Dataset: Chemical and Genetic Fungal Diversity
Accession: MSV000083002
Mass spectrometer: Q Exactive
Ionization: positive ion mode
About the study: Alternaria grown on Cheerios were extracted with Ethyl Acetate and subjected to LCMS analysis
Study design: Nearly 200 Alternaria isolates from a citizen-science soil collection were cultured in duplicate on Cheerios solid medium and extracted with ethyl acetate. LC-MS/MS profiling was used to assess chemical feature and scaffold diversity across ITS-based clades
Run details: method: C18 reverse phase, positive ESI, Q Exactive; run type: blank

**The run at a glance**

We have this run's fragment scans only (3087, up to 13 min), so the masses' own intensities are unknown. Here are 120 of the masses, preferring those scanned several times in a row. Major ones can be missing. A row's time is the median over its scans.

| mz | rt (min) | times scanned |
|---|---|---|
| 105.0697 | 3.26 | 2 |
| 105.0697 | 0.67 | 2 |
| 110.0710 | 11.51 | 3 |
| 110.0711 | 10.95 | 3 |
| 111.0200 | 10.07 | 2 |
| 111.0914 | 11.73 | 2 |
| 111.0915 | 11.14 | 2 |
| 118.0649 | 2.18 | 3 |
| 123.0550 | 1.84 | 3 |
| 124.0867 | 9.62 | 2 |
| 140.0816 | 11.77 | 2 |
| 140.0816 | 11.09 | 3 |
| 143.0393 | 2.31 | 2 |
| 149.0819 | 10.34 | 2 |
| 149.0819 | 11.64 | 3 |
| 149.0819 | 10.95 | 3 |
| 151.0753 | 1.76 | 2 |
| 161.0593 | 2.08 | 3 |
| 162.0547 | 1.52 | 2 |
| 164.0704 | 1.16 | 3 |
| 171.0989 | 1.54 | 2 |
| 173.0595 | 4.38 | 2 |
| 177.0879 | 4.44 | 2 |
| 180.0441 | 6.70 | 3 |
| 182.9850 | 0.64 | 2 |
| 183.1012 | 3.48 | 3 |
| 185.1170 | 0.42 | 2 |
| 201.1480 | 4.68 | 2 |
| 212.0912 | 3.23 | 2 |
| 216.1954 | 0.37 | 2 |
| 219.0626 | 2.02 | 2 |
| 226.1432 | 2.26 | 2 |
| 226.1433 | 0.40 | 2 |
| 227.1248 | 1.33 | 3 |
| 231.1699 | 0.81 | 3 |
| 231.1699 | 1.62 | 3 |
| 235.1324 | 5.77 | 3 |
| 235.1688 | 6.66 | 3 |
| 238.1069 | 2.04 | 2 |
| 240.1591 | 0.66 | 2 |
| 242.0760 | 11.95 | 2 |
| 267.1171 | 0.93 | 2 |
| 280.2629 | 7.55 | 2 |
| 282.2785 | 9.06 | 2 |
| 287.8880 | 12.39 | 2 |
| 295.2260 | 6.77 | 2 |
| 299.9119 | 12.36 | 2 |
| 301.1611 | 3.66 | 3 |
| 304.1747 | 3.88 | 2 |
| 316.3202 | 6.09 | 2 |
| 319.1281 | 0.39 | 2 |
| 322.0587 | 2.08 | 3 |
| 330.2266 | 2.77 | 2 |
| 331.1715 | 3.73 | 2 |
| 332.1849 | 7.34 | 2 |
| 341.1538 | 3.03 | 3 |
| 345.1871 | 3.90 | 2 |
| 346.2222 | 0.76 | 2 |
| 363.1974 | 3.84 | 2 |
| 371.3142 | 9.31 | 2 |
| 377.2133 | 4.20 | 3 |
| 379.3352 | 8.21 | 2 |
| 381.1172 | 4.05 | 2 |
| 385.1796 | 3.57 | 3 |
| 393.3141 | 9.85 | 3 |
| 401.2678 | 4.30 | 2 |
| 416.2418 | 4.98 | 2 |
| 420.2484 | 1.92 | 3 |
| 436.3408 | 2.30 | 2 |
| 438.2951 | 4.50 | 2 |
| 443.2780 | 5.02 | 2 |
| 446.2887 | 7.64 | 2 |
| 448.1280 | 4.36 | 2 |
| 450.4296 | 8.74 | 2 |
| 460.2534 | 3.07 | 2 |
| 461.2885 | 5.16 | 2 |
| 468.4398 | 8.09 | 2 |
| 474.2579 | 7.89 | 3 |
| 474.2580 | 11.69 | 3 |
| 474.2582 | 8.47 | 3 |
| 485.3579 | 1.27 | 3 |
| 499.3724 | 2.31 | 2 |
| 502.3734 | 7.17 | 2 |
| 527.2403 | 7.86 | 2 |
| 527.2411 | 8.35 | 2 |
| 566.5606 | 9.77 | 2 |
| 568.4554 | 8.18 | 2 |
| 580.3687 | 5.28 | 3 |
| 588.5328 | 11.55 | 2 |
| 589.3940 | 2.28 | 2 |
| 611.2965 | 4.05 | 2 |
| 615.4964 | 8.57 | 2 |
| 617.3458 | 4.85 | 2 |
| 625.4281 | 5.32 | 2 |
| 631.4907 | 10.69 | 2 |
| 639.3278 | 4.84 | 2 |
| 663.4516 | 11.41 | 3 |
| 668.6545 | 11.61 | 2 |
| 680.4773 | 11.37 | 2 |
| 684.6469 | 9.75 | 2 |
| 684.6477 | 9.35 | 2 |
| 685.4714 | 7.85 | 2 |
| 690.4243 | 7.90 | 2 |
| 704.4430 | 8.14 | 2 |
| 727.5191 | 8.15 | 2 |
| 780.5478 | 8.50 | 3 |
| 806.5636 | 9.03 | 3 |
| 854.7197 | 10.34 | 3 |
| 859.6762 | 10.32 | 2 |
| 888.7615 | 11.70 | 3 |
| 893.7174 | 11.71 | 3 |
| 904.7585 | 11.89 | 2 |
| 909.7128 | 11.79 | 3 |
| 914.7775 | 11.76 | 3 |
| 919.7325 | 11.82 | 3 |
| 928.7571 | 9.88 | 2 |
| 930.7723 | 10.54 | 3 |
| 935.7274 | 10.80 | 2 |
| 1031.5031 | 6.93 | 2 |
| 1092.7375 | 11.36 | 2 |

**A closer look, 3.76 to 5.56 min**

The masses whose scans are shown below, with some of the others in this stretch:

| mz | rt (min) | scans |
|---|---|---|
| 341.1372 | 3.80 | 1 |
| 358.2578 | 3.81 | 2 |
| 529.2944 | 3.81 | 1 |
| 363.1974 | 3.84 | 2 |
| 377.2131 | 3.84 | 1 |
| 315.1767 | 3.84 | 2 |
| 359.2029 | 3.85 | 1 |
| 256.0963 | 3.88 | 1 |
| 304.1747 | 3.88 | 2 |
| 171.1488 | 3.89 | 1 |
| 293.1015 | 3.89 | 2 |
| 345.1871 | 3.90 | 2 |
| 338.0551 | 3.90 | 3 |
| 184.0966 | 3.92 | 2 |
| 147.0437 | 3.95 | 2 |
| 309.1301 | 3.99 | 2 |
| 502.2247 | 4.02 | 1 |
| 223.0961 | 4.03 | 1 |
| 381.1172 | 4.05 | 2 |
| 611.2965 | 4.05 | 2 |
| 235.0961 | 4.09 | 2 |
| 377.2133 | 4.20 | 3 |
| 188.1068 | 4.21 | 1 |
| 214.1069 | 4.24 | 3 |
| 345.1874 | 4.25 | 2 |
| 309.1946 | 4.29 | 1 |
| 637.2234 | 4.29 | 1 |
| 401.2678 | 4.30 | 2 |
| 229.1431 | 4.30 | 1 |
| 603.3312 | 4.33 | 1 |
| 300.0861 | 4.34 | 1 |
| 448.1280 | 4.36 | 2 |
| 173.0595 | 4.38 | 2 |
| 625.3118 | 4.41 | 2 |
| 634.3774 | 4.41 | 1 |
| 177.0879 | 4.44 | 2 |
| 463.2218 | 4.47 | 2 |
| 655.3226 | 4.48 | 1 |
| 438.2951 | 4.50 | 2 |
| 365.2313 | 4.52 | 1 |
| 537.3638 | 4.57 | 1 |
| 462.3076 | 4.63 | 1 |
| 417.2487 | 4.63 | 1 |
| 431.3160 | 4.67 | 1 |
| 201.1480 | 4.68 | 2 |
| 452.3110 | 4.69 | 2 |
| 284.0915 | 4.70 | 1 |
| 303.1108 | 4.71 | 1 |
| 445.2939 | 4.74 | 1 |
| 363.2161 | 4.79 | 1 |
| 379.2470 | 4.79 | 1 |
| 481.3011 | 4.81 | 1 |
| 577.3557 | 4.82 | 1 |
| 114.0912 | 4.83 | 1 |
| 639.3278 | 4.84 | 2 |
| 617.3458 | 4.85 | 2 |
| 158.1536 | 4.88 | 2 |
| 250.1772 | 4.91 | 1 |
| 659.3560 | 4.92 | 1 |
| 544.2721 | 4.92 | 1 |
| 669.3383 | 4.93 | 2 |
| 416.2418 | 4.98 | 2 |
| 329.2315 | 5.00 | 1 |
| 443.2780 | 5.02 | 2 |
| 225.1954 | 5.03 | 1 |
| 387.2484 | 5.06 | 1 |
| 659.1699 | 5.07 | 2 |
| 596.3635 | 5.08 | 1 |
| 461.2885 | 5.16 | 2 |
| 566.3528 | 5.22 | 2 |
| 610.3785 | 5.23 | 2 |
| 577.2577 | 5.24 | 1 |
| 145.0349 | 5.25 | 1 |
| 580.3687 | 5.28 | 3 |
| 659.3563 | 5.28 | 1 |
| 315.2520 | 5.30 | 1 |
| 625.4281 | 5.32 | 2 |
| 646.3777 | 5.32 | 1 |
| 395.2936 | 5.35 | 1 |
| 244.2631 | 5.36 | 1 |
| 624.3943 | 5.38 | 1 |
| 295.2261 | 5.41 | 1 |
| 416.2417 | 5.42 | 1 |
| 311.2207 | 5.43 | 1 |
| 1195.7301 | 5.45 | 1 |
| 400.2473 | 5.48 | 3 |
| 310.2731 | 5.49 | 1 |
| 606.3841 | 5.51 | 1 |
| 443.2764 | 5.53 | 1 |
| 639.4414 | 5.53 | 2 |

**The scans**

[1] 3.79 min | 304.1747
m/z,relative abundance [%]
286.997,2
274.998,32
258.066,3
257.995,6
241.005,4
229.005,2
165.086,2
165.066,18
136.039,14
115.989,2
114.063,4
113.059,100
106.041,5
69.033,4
Tentatively C=C(C)C(=O)OCCOCCOCCOC(=O)C(=C)C or a related isomer (C14H22O6, [M+NH4]+).
Peaks: 113.059 C6H9O2+
Possible structures for C14H22O6 [M+NH4]+ (probability): 44% C=C(C)C(=O)OCCOCCOCCOC(=O)C(=C)C; 56% not listed

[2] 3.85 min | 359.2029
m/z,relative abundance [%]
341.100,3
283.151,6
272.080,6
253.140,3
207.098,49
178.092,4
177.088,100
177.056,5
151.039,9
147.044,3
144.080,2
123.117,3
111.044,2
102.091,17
Best ion formula, uncertain: C14H27N6O5+.
Peaks: 283.151 C11H19N6O3+ loss of C3H8O2; 177.088 C7H9N6+; 151.039 C8H7O3+; 102.091 C5H12NO+

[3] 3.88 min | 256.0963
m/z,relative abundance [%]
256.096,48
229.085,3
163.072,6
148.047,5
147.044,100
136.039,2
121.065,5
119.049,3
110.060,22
C15H14NO3+; most likely C15H13NO3 as [M+H]+. No structure assigned.
Peaks: 256.096 precursor; 147.044 C9H7O2+; 121.065 C8H9O+; 110.060 C6H8NO+
Possible structures for C15H13NO3 [M+H]+ (probability): 18% N,3-bis(4-hydroxyphenyl)prop-2-enamide, O=C(C=Cc1ccc(O)cc1)Nc1ccc(O)cc1; 4% N-(3-hydroxyphenyl)-3-(4-hydroxyphenyl)prop-2-enamide, O=C(C=Cc1ccc(O)cc1)Nc1cccc(O)c1; 78% not listed

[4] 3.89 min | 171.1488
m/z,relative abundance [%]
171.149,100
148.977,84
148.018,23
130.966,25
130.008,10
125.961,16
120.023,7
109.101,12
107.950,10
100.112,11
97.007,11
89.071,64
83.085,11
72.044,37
Best ion formula, uncertain: C9H19N2O+.

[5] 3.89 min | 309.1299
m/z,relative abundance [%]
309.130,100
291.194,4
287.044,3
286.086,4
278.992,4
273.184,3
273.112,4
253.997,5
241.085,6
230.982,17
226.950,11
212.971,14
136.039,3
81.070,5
Best ion formula, uncertain: C14H22NaO6+. Another ion of the same compound would help confirm this.

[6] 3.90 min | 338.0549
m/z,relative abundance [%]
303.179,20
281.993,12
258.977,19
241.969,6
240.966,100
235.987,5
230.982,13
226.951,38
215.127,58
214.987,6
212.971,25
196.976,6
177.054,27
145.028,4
Reads as inorganic or metal-containing ion. A better scan would help confirm this.

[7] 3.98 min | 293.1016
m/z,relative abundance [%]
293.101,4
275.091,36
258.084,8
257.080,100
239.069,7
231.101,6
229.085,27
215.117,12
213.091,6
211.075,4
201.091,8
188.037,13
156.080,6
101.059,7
Level 3: C15H16O6 | [M+H]+ | Altenuene or isomer | COc1cc(O)c2c(c1)C1=CC(O)C(O)CC1(C)OC2=O.
Peaks: 293.101 precursor; 275.091 C15H15O5+ loss of H2O; 257.080 C15H13O4+ loss of 2 H2O; 239.069 C15H11O3+ loss of 3 H2O; 231.101 C14H15O3+ loss of CH2O3; 229.085 C14H13O3+ loss of CH2O2 + H2O; 213.091 C14H13O2+ loss of CH4O4; 211.075 C14H11O2+; 201.091 C13H13O2+ loss of C2H4O4

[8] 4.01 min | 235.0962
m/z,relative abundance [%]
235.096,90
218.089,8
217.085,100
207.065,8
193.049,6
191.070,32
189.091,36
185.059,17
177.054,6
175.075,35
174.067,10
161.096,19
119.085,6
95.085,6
C13H15O4+; most likely C13H14O4 as [M+H]+. No structure assigned.
Peaks: 235.096 precursor; 217.085 C13H13O3+ loss of H2O; 207.065 C11H11O4+ loss of C2H4; 193.049 C10H9O4+ loss of C3H6; 191.070 C11H11O3+ loss of C2H4O; 189.091 C12H13O2+ loss of CH2O2; 185.059 C12H9O2+; 177.054 C10H9O3+ loss of C3H6O; 175.075 C11H11O2+ loss of C2H4O2; 161.096 C11H13O+ loss of C2H2O3; 119.085 C9H11+; 95.085 C7H11+

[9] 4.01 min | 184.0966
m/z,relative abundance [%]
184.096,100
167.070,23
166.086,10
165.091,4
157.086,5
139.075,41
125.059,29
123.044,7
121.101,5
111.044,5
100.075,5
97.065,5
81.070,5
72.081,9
C9H14NO3+; most likely C9H13NO3 as [M+H]+. No structure assigned.
Peaks: 184.096 precursor; 167.070 C9H11O3+ loss of NH3; 166.086 C9H12NO2+ loss of H2O; 157.086 C8H13O3+ loss of HCN; 139.075 C8H11O2+ loss of CH3NO; 125.059 C7H9O2+ loss of C2H5NO; 123.044 C7H7O2+ loss of C2H7NO; 111.044 C6H7O2+ loss of C3H7NO; 100.075 C5H10NO+ loss of C4H4O2; 97.065 C6H9O+ loss of C3H5NO2; 81.070 C6H9+; 72.081 C4H10N+
Possible structures for C9H13NO3 [M+H]+ (probability): 20% 3-Aipta, CC(=O)C1=C(O)C(C(C)C)NC1=O; 80% not listed

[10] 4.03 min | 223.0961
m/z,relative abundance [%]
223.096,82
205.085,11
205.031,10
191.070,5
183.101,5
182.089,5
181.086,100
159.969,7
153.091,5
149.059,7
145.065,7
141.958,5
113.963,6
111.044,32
C12H15O4+; most likely C12H14O4 as [M+H]+. No structure assigned.
Peaks: 223.096 precursor; 205.085 C12H13O3+ loss of H2O; 191.070 C11H11O3+ loss of CH4O; 181.086 C10H13O3+ loss of C2H2O; 153.091 C9H13O2+ loss of C3H2O2; 149.059 C9H9O2+ loss of C3H6O2; 145.065 C10H9O+ loss of C2H6O3; 111.044 C6H7O2+
Possible structures for C12H14O4 [M+H]+ (probability): 12% Phomapyrone D, COc1cc(C(C)=CC(C)=O)oc(=O)c1C; 4% COc1cc(=O)oc(C(C)=CC(C)=O)c1C (in silico); 3% Chenopodolan F, COC1=C(C)OC2OC(C)=CC(C(C)=O)=C12; 3% COc1cc(C=C(C)C(C)=O)oc(=O)c1C (in silico); 78% not listed

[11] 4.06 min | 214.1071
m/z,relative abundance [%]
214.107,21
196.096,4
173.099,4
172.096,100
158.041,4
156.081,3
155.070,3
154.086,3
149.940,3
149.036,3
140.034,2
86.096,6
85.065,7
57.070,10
Composition C10H16NO4+; not identified further.
Peaks: 214.107 precursor; 172.096 C8H14NO3+ loss of C2H2O; 86.096 C5H12N+; 85.065 C5H9O+; 57.070 C4H9+

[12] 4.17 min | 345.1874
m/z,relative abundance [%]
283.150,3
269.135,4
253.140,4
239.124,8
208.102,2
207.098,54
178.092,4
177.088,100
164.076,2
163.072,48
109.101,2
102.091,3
Composition C13H25N6O5+; not identified further. Another ion of the same compound would help confirm this.
Peaks: 269.135 C10H17N6O3+ loss of C3H8O2; 239.124 C9H15N6O2+; 177.088 C7H9N6+; 163.072 C6H7N6+

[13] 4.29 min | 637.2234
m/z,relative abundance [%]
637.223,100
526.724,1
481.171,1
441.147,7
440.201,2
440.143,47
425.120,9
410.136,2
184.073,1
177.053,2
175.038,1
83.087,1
Tentatively COc1ccc(C(O)C(CO)Oc2c(OC)cc(C3OCC4C(c5cc(OC)c(O)c(OC)c5)OCC34)cc2OC)cc1O or a related isomer (C32H38O12, [M+Na]+).
Peaks: 637.223 precursor; 440.143 C22H25NaO8+•; 425.120 C21H22NaO8+

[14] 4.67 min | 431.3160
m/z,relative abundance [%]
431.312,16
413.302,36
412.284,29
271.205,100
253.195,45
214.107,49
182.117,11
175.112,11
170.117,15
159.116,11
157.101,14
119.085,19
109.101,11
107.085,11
C27H43O4+; most likely C27H42O4 as [M+H]+. No structure assigned. Class: Steroids and steroid derivatives.
Peaks: 431.312 precursor; 271.205 C19H27O+; 253.195 C19H25+; 175.112 C12H15O+; 159.116 C12H15+; 157.101 C12H13+; 119.085 C9H11+; 109.101 C8H13+; 107.085 C8H11+

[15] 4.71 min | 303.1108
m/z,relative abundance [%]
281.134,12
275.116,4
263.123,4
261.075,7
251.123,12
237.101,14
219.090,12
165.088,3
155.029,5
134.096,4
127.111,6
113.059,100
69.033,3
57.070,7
Small ions: 127.111 C8H15O+, 113.059 C6H9O2+, 57.070 C4H9+.

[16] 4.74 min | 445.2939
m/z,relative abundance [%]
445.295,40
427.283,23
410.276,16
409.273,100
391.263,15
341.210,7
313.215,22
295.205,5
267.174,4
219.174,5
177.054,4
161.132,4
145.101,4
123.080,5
Composition C27H41O5+; not identified further.
Peaks: 445.295 precursor; 427.283 C27H39O4+ loss of H2O; 409.273 C27H37O3+ loss of 2 H2O; 391.263 C27H35O2+ loss of 3 H2O; 341.210 C22H29O3+; 313.215 C21H29O2+; 295.205 C21H27O+; 267.174 C19H23O+; 219.174 C15H23O+; 177.054 C10H9O3+; 123.080 C8H11O+

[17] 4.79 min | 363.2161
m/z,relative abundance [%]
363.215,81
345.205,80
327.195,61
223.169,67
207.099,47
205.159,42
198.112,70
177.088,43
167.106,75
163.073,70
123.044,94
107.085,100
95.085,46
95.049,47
C21H31O5+; most likely C21H30O5 as [M+H]+. No structure assigned. Class: Prenol lipids.
Peaks: 363.215 precursor; 345.205 C21H29O4+ loss of H2O; 327.195 C21H27O3+ loss of 2 H2O; 223.169 C14H23O2+; 205.159 C14H21O+; 167.106 C10H15O2+; 123.044 C7H7O2+; 107.085 C8H11+; 95.085 C7H11+; 95.049 C6H7O+
Possible structures for C21H30O5 [M+H]+ (probability): 8% Tricycloalternarene K, CC(CCCC(C)C1=CCC2(C)OC3=C(CC12)C(=O)CCC3O)C(=O)O; 4% CC(CCCC(C)C1=CCC2(C)OC3=C(CC12)C(=O)C(O)CC3)C(=O)O; 3% CC(C=O)=CCCC(C)C1=CCC(C)(O)C1CC1=C(O)CCC(O)C1=O; 85% not listed

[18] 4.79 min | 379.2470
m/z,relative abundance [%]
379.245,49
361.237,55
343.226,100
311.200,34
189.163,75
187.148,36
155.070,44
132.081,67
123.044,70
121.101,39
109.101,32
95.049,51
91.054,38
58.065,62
C22H35O5+; most likely C22H34O5 as [M+H]+. No structure assigned. Class: Prenol lipids.
Peaks: 379.245 precursor; 361.237 C22H33O4+ loss of H2O; 343.226 C22H31O3+ loss of 2 H2O; 311.200 C21H27O2+; 189.163 C14H21+; 187.148 C14H19+; 155.070 C8H11O3+; 123.044 C7H7O2+; 121.101 C9H13+; 109.101 C8H13+; 95.049 C6H7O+; 91.054 C7H7+

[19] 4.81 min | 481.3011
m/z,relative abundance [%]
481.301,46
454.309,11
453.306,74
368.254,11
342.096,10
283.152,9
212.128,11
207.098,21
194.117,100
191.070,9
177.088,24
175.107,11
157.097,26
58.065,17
C24H41N4O6+; most likely C24H40N4O6 as [M+H]+. No structure assigned.
Peaks: 481.301 precursor; 453.306 C23H41N4O5+ loss of CO; 368.254 C19H34N3O4+; 212.128 C11H18NO3+; 194.117 C11H16NO2+; 191.070 C11H11O3+; 175.107 C7H15N2O3+; 157.097 C7H13N2O2+; 58.065 C3H8N+

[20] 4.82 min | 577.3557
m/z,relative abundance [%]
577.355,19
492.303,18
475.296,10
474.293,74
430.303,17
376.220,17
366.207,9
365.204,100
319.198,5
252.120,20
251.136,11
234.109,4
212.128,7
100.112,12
C28H50N4NaO7+; most likely C28H50N4O7 as [M+Na]+. No structure assigned.
Peaks: 577.355 precursor; 492.303 C24H43N3NaO6+ loss of C4H7NO; 474.293 C24H41N3NaO5+; 430.303 C23H41N3NaO3+; 376.220 C18H31N3NaO4+; 319.198 C16H28N2NaO3+; 252.120 C11H19NNaO4+; 251.136 C11H20N2NaO3+; 234.109 C11H17NNaO3+; 212.128 C11H18NO3+; 100.112 C6H14N+

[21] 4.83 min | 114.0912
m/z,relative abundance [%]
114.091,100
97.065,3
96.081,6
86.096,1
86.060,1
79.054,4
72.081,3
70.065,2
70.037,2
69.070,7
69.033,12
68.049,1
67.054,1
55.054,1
Composition C6H12NO+; not identified further.
Peaks: 114.091 precursor; 97.065 C6H9O+ loss of NH3; 96.081 C6H10N+ loss of H2O; 86.096 C5H12N+ loss of CO; 86.060 C4H8NO+ loss of C2H4; 79.054 C6H7+ loss of H2O + NH3; 72.081 C4H10N+ loss of C2H2O; 70.065 C4H8N+ loss of C2H4O; 69.070 C5H9+ loss of CH3NO; 69.033 C4H5O+ loss of C2H7N; 68.049 C4H6N+ loss of C2H6O; 67.054 C5H7+ loss of CH5NO; 55.054 C4H7+ loss of C2H5NO

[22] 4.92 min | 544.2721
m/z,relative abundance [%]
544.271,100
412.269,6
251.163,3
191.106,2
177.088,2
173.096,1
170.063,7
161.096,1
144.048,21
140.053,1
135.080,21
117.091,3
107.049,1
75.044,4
Candidate ion formulas, none certain: C30H42NO6S+, score 0.63. Under C30H42NO6S+: peaks explained: 412.269 C22H38NO6+, 251.163 C15H23O3+, 191.106 C12H15O2+, 173.096 C12H13O+, 170.063 C8H12NOS+, 161.096 C11H13O+, 144.048 C6H10NOS+, 140.053 C7H10NS+, 135.080 C9H11O+, 117.091 C6H13O2+, 107.049 C7H7O+, 75.044 C3H7O2+.

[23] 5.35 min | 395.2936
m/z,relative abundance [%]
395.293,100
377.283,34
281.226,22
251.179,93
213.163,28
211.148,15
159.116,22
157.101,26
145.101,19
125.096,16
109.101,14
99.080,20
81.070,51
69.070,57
Composition C27H39O2+; not identified further.
Peaks: 395.293 precursor; 377.283 C27H37O+ loss of H2O; 281.226 C21H29+; 251.179 C19H23+; 213.163 C16H21+; 211.148 C16H19+; 159.116 C12H15+; 157.101 C12H13+; 145.101 C11H13+; 125.096 C8H13O+; 109.101 C8H13+; 99.080 C6H11O+; 81.070 C6H9+; 69.070 C5H9+

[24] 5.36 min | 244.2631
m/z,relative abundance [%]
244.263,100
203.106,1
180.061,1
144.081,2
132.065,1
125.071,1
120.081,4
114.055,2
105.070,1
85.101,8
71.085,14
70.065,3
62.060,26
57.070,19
Composition C15H34NO+; not identified further.
Peaks: 244.263 precursor; 85.101 C6H13+; 71.085 C5H11+; 70.065 C4H8N+; 62.060 C2H8NO+; 57.070 C4H9+

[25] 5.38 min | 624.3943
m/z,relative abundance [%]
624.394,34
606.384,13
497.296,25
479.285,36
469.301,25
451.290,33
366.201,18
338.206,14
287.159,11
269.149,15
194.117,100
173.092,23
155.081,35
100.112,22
C31H54N5O8+; most likely C31H53N5O8 as [M+H]+. No structure assigned.
Peaks: 624.394 precursor; 606.384 C31H52N5O7+ loss of H2O; 497.296 C24H41N4O7+; 479.285 C24H39N4O6+; 469.301 C23H41N4O6+; 451.290 C23H39N4O5+; 366.201 C18H28N3O5+; 338.206 C17H28N3O4+; 287.159 C13H23N2O5+; 269.149 C13H21N2O4+; 194.117 C11H16NO2+; 173.092 C7H13N2O3+; 155.081 C7H11N2O2+; 100.112 C6H14N+

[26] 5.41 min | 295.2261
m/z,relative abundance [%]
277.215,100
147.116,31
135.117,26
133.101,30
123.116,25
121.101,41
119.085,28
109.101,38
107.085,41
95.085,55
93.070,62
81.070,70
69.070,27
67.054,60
Composition C18H31O3+; not identified further.
Peaks: 277.215 C18H29O2+ loss of H2O; 147.116 C11H15+; 135.117 C10H15+; 133.101 C10H13+; 123.116 C9H15+; 121.101 C9H13+; 119.085 C9H11+; 109.101 C8H13+; 107.085 C8H11+; 95.085 C7H11+; 93.070 C7H9+; 81.070 C6H9+; 69.070 C5H9+; 67.054 C5H7+

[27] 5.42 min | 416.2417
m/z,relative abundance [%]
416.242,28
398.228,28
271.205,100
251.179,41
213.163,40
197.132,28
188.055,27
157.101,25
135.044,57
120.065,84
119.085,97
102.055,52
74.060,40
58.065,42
Composition C24H34NO5+; not identified further.
Peaks: 416.242 precursor; 271.205 C19H27O+; 251.179 C19H23+; 213.163 C16H21+; 197.132 C15H17+; 188.055 C7H10NO5+; 157.101 C12H13+; 135.044 C8H7O2+; 120.065 C4H10NO3+; 119.085 C9H11+; 102.055 C4H8NO2+; 74.060 C3H8NO+; 58.065 C3H8N+

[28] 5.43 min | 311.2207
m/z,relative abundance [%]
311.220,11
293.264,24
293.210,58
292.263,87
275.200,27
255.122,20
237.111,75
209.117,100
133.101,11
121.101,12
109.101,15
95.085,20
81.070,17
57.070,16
Composition C18H31O4+; not identified further.
Peaks: 311.220 precursor; 293.210 C18H29O3+ loss of H2O; 275.200 C18H27O2+ loss of 2 H2O; 209.117 C12H17O3+; 133.101 C10H13+; 121.101 C9H13+; 109.101 C8H13+; 95.085 C7H11+; 81.070 C6H9+; 57.070 C4H9+

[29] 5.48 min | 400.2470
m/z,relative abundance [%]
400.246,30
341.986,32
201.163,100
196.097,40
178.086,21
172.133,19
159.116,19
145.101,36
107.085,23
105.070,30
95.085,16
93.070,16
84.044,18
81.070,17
Formula C24H33NO4, ion [M+H]+. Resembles Altersetin (CC=CC=CC1C=CC2CC(C)CCC2C1(C)C(O)=C1C(=O)C(C(C)O)N=C1O) but not peak for peak; possibly an isomer. The spectrum does not separate it from CC=CC=CC1C=CC2CC(C)CCC2C1(C)C(=O)c1c(O)[nH]c(C(C)O)c1O.
Peaks: 400.246 precursor; 201.163 C15H21+; 196.097 C10H14NO3+; 178.086 C10H12NO2+; 159.116 C12H15+; 145.101 C11H13+; 107.085 C8H11+; 105.070 C8H9+; 95.085 C7H11+; 93.070 C7H9+; 84.044 C4H6NO+; 81.070 C6H9+

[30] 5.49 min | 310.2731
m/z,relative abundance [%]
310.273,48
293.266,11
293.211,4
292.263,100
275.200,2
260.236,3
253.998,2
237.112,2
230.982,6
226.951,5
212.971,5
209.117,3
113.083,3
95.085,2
Composition C19H36NO2+; not identified further.
Peaks: 310.273 precursor; 292.263 C19H34NO+ loss of H2O

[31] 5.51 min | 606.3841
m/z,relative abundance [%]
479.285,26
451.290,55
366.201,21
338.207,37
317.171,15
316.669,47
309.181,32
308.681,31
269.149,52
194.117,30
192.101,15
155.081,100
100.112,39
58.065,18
C31H52N5O7+; most likely C31H51N5O7 as [M+H]+. No structure assigned.
Peaks: 479.285 C24H39N4O6+; 451.290 C23H39N4O5+; 366.201 C18H28N3O5+; 338.207 C17H28N3O4+; 269.149 C13H21N2O4+; 194.117 C11H16NO2+; 192.101 C11H14NO2+; 155.081 C7H11N2O2+; 100.112 C6H14N+; 58.065 C3H8N+

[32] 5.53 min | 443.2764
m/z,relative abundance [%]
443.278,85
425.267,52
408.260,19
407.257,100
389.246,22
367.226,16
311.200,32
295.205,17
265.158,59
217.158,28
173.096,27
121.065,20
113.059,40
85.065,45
Composition C27H39O5+; not identified further.
Peaks: 443.278 precursor; 425.267 C27H37O4+ loss of H2O; 407.257 C27H35O3+ loss of 2 H2O; 389.246 C27H33O2+ loss of 3 H2O; 367.226 C24H31O3+ loss of C3H8O2; 311.200 C21H27O2+; 295.205 C21H27O+; 265.158 C19H21O+; 217.158 C15H21O+; 173.096 C12H13O+; 121.065 C8H9O+; 113.059 C6H9O2+; 85.065 C5H9O+

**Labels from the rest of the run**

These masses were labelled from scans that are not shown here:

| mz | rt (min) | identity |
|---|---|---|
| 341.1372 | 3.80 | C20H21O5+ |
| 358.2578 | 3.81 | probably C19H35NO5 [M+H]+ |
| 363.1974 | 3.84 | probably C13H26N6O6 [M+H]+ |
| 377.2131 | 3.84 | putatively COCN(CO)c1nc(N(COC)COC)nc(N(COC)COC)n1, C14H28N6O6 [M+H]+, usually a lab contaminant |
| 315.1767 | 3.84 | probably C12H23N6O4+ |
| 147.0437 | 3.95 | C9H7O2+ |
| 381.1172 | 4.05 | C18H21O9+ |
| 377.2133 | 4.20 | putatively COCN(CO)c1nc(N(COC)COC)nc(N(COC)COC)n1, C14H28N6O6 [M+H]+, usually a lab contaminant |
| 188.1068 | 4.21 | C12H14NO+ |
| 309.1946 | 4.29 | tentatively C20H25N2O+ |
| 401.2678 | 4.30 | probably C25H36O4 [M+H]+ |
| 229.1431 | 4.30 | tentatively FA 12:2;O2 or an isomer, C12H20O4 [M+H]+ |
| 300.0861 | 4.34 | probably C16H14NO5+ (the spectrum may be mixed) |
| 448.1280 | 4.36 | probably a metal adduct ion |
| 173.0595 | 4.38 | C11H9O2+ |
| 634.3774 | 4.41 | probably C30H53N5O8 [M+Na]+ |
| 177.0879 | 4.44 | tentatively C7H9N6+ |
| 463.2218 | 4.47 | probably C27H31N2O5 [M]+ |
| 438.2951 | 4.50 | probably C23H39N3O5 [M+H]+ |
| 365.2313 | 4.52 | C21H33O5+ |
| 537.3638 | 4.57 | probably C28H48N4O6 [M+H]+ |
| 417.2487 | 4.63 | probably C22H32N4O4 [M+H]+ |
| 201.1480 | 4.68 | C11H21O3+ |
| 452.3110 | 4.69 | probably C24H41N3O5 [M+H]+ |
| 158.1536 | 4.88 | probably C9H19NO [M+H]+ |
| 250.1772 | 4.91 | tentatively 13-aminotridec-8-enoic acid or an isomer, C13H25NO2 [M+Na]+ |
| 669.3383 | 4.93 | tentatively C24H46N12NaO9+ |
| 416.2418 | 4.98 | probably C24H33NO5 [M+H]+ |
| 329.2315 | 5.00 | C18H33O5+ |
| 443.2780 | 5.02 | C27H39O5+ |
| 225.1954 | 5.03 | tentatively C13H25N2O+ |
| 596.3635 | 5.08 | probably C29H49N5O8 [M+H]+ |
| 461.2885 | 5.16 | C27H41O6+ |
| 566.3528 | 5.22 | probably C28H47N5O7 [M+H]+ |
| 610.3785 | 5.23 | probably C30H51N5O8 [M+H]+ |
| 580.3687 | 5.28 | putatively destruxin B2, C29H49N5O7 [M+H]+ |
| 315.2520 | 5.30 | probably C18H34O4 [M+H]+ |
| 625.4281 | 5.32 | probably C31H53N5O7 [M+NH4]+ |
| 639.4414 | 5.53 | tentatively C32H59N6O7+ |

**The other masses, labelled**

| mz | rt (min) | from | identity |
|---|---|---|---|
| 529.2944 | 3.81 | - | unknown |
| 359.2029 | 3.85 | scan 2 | tentatively C14H27N6O5+ |
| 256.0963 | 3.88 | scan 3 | probably C15H13NO3 [M+H]+ |
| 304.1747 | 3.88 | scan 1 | tentatively C=C(C)C(=O)OCCOCCOCCOC(=O)C(=C)C or an isomer, C14H22O6 [M+NH4]+, usually a lab contaminant |
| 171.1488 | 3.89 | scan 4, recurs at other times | tentatively C9H19N2O+ (perhaps background, or a peak's tail) |
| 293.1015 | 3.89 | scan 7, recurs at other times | tentatively Altenuene or an isomer, C15H16O6 [M+H]+ (perhaps background, or a peak's tail) |
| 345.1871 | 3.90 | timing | probably [M+H-H2O]+ of the molecule that gives 363.1974 (C13H26N6O6) |
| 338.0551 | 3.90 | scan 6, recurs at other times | probably an inorganic or metal-containing ion (perhaps background, or a peak's tail) |
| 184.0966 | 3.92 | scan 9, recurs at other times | probably C9H13NO3 [M+H]+ (perhaps background, or a peak's tail) |
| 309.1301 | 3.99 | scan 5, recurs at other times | tentatively C14H22NaO6+ (perhaps background, or a peak's tail) |
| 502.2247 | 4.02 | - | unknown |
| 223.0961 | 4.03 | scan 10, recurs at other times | probably C12H14O4 [M+H]+ (perhaps background, or a peak's tail) |
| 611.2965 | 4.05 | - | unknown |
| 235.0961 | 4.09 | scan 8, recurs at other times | probably C13H14O4 [M+H]+ (perhaps background, or a peak's tail) |
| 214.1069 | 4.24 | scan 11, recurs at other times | C10H16NO4+ (perhaps background, or a peak's tail) |
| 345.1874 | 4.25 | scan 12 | probably C13H25N6O5+ |
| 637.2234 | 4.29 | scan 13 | tentatively COc1ccc(C(O)C(CO)Oc2c(OC)cc(C3OCC4C(c5cc(OC)c(O)c(OC)c5)OCC34)cc2OC)cc1O or an isomer, C32H38O12 [M+Na]+ |
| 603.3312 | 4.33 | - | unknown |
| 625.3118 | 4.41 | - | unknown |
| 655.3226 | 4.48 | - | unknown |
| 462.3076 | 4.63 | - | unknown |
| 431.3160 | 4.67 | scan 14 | probably C27H42O4 [M+H]+ |
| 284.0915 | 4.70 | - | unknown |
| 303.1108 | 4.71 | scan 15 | unknown |
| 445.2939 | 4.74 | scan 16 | C27H41O5+ |
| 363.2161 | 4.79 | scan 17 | probably C21H30O5 [M+H]+ |
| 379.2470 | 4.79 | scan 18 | probably C22H34O5 [M+H]+ |
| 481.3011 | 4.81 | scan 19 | probably C24H40N4O6 [M+H]+ |
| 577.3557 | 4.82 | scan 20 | probably C28H50N4O7 [M+Na]+ |
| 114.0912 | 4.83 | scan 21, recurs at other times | C6H12NO+ (perhaps background, or a peak's tail) |
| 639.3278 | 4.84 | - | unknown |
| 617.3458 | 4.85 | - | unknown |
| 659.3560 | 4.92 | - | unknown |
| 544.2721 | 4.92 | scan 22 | unknown |
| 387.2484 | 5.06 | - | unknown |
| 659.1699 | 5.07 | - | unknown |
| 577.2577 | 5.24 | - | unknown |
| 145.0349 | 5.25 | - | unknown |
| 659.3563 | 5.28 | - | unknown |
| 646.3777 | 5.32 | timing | probably [M+Na]+ of the molecule that gives 624.3943 (C31H53N5O8) |
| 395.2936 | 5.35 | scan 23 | C27H39O2+ |
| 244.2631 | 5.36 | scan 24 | C15H34NO+ |
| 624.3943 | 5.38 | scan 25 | probably C31H53N5O8 [M+H]+ |
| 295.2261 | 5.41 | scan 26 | C18H31O3+ |
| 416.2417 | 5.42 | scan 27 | C24H34NO5+ |
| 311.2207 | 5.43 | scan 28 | C18H31O4+ |
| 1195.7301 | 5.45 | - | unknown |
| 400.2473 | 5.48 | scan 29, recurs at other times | tentatively Altersetin or an isomer, C24H33NO4 [M+H]+ (perhaps background, or a peak's tail) |
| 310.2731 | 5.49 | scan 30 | C19H36NO2+ |
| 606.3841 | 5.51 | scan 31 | probably C31H51N5O7 [M+H]+ |
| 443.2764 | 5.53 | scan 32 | C27H39O5+ |

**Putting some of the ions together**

- At 3.84 min, 2 masses probably come from one molecule, C13H26N6O6: 363.1974 [M+H]+ and 345.1871 [M+H-H2O]+.
- At 5.38 min, 2 masses probably come from one molecule, C31H53N5O8: 624.3943 [M+H]+ and 646.3777 [M+Na]+.